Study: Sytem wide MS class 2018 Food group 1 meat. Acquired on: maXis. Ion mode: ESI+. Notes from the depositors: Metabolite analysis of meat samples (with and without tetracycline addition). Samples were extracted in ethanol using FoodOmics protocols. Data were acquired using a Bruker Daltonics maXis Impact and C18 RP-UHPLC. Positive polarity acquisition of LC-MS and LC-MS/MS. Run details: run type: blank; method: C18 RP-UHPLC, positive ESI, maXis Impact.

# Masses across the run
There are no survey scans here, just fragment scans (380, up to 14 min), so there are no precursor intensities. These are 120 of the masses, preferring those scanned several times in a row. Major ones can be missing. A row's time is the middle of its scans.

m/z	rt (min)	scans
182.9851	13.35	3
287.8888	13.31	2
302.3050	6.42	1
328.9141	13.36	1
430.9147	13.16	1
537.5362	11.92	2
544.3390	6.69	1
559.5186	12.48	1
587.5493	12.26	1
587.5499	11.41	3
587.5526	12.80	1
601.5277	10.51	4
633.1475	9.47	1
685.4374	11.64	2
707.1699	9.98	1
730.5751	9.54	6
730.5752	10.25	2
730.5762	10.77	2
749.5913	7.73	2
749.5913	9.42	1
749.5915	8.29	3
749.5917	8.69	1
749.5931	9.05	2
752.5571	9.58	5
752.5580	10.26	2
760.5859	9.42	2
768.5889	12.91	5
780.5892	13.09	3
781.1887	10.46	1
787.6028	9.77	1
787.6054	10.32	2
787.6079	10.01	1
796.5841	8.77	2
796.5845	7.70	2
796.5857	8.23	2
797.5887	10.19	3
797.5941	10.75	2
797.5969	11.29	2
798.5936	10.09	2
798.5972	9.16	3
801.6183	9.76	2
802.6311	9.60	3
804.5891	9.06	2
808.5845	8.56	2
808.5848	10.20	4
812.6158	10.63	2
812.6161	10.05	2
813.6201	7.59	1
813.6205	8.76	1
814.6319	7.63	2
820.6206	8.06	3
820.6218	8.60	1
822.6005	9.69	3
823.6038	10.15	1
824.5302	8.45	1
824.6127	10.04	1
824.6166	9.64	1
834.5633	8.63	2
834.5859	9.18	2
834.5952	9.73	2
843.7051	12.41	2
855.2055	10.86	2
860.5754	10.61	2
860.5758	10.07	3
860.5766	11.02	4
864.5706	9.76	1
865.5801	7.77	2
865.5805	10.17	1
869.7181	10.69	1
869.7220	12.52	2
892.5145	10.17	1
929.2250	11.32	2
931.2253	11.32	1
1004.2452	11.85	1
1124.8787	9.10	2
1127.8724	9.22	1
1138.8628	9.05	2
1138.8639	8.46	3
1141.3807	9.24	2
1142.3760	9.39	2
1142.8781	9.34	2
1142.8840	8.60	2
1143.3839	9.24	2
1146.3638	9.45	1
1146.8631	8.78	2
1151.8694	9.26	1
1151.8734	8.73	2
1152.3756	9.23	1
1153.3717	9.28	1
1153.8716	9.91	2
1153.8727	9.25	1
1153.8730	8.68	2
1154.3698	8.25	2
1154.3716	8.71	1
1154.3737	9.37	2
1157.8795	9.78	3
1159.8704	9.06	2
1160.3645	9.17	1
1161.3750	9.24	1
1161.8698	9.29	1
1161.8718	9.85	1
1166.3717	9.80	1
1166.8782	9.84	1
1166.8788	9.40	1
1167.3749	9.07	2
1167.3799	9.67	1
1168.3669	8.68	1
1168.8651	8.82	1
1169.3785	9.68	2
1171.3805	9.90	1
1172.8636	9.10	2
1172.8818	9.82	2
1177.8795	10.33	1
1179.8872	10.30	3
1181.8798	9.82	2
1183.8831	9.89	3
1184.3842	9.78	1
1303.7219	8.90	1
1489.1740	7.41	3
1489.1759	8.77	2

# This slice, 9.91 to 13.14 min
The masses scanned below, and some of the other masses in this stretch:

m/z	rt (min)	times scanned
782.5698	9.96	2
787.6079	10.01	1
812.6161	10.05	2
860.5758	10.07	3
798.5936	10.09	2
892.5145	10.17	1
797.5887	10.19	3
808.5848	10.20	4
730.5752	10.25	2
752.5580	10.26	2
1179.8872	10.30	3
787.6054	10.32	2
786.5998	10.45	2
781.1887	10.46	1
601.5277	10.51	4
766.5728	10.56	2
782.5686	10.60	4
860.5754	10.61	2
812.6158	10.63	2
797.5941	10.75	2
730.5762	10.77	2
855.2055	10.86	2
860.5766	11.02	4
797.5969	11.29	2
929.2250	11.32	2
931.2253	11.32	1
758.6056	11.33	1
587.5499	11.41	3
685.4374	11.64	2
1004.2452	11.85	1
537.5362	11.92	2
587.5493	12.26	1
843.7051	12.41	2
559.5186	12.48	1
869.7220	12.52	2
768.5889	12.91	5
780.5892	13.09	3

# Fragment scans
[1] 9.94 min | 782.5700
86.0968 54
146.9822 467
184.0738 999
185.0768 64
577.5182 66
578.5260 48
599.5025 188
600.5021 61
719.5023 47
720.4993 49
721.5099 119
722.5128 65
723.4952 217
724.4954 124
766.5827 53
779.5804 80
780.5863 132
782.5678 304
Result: The ion is C42H82NNaO8P+. Confidence 0.97.
Peak formulas, by exact mass: 86.0968: C5H12N+; 722.5128: C39H74NNaO7P+ loss of C3H8O; 723.4952: C39H73NaO8P+ loss of C3H9N; 782.5678: C42H82NNaO8P+ precursor

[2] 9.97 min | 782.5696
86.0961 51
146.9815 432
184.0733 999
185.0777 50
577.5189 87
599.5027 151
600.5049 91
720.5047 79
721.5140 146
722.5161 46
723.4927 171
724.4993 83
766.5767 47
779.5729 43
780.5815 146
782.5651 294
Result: The ion is C42H82NNaO8P+. Confidence 0.97.
Peak formulas, by exact mass: 86.0961: C5H12N+; 721.5140: C40H75NaO7P+ loss of C2H7NO; 723.4927: C39H73NaO8P+ loss of C3H9N; 782.5651: C42H82NNaO8P+ precursor

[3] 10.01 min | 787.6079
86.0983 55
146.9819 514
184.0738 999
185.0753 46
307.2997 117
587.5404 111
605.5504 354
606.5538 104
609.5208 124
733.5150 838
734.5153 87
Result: Ion formula probably C44H85NO8P+. The selected precursor is its M+1 isotope peak. Confidence 0.72.

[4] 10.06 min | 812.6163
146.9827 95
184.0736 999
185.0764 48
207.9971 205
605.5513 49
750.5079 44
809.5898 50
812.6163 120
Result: Ion C46H87NO8P+, likely [M+H]+ of C46H86NO8P; structure open. Confidence 0.91. Likely class: Glycerophospholipids.
Peak formulas, by exact mass: 605.5513: C39H73O4+; 812.6163: C46H87NO8P+ precursor

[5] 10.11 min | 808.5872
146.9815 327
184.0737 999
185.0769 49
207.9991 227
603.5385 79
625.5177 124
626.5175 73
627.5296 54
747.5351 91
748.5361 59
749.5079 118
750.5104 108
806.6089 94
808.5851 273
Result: Formula: undetermined. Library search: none. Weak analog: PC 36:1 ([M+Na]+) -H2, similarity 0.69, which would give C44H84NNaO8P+.

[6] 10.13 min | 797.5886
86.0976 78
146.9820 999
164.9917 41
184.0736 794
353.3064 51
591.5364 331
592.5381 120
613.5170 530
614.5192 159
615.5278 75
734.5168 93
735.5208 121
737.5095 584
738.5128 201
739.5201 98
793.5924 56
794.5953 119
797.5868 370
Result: Ion formula probably C45H83NO8P+. The selected precursor is its M+1 isotope peak. Confidence 0.75.

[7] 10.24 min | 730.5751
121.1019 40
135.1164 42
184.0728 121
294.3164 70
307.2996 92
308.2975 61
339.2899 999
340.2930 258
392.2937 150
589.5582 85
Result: The ion is C41H81NO7P+. Confidence 0.99. Likely class: Glycerophospholipids.
Peak formulas, by exact mass: 121.1019: C9H13+; 135.1164: C10H15+; 294.3164: C20H40N+; 307.2996: C21H39O+; 339.2899: C21H39O3+; 589.5582: C39H73O3+

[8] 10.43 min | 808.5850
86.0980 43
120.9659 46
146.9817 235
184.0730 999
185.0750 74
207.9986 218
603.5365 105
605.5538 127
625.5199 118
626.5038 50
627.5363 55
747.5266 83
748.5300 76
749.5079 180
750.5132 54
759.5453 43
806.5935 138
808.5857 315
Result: The ion is C44H84NNaO8P+. Another ion of the same compound would help confirm this. Confidence 0.93.
Peak formulas, by exact mass: 207.9986: C3H8NNaO6P+; 603.5365: C39H71O4+; 747.5266: C42H77NaO7P+ loss of C2H7NO; 749.5079: C41H75NaO8P+ loss of C3H9N; 808.5857: C44H84NNaO8P+ precursor

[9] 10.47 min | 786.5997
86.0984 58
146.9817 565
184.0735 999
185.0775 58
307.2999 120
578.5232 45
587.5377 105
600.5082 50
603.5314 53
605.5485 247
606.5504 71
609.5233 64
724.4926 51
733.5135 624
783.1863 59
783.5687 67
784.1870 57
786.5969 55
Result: The ion is C44H85NO8P+. Confidence 0.98.
Peak formulas, by exact mass: 307.2999: C21H39O+; 587.5377: C39H71O3+; 600.5082: C35H71NO4P+; 603.5314: C39H71O4+; 605.5485: C39H73O4+; 786.5969: C44H85NO8P+ precursor

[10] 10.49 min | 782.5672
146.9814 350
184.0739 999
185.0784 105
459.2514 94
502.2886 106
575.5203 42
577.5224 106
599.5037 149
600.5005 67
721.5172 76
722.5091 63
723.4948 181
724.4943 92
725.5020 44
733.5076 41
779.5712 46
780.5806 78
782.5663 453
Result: The ion is C42H82NNaO8P+. Confidence 0.97. Likely class: Glycerophospholipids.
Peak formulas, by exact mass: 459.2514: C23H40O7P+; 502.2886: C23H46NNaO7P+; 575.5203: C41H67O+; 721.5172: C40H75NaO7P+ loss of C2H7NO; 722.5091: C39H74NNaO7P+ loss of C3H8O; 723.4948: C39H73NaO8P+ loss of C3H9N; 782.5663: C42H82NNaO8P+ precursor

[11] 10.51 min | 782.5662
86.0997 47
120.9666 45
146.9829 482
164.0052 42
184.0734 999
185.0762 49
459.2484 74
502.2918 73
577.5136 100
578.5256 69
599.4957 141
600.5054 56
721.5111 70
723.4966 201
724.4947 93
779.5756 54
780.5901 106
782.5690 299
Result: The ion is C42H82NNaO8P+. Confidence 0.97. Likely class: Glycerophospholipids.
Peak formulas, by exact mass: 721.5111: C40H75NaO7P+ loss of C2H7NO; 723.4966: C39H73NaO8P+ loss of C3H9N; 782.5690: C42H82NNaO8P+ precursor

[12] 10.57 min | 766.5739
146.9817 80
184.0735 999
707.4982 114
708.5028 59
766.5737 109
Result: The ion is C44H81NO7P+. Confidence 1.00. Likely class: Glycerophospholipids.
Peak formulas, by exact mass: 707.4982: C41H72O7P+ loss of C3H9N; 766.5737: C44H81NO7P+ precursor

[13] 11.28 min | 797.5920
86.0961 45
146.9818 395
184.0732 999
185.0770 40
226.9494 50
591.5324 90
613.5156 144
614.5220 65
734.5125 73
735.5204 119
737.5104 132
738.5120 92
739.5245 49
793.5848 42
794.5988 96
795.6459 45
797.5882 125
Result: Ion formula probably C45H83NO8P+.

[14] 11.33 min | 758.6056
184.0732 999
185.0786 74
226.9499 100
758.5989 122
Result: Ion formula probably C43H85NO7P+. Confidence 0.89.

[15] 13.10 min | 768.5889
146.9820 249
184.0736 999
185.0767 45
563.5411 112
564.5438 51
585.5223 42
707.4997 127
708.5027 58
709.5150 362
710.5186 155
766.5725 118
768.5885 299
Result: Level 4: C42H84NO7P | [M+Na]+.
Peak formulas, by exact mass: 563.5411: C37H71O3+; 709.5150: C39H75NaO7P+ loss of C3H9N; 768.5885: C42H84NNaO7P+ precursor

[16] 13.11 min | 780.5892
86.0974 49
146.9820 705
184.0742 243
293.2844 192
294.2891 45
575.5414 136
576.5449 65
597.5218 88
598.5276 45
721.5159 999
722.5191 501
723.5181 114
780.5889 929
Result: Ion C43H84NNaO7P+, likely [M+Na]+ of C43H84NO7P; structure open. Confidence 0.92. Likely class: Glycerophospholipids.
Peak formulas, by exact mass: 86.0974: C5H12N+; 293.2844: C20H37O+; 575.5414: C38H71O3+; 598.5276: C34H74NNaO3P+; 721.5159: C40H75NaO7P+ loss of C3H9N; 780.5889: C43H84NNaO7P+ precursor

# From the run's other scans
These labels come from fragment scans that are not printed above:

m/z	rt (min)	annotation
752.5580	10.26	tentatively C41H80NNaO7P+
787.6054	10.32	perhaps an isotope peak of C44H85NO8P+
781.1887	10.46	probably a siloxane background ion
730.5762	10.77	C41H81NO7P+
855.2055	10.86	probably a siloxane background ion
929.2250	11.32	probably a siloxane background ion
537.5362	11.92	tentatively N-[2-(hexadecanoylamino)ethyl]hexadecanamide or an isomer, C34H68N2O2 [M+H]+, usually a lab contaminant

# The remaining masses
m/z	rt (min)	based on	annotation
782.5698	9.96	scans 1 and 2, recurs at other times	C42H82NNaO8P+ (perhaps background, or a peak's tail)
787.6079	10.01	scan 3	perhaps an isotope peak of C44H85NO8P+
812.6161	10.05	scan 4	probably C46H86NO8P [M+H]+
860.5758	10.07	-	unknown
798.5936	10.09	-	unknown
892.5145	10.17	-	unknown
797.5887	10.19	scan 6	perhaps an isotope peak of C45H83NO8P+
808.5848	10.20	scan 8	probably C44H84NNaO8P+
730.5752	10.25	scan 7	C41H81NO7P+
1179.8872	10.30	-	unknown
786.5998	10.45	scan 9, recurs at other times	C44H85NO8P+ (perhaps background, or a peak's tail)
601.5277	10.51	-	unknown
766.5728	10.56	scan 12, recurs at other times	C44H81NO7P+ (perhaps background, or a peak's tail)
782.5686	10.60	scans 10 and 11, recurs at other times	C42H82NNaO8P+ (perhaps background, or a peak's tail)
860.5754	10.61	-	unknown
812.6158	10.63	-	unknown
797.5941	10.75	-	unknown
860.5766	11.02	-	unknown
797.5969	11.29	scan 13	perhaps an isotope peak of C45H83NO8P+
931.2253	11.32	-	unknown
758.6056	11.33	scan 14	tentatively C43H85NO7P+
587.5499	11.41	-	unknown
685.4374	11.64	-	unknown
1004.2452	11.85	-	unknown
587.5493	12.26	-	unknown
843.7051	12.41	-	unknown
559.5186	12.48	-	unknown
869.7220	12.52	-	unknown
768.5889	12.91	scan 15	probably C42H84NO7P [M+Na]+
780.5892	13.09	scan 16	probably C43H84NO7P [M+Na]+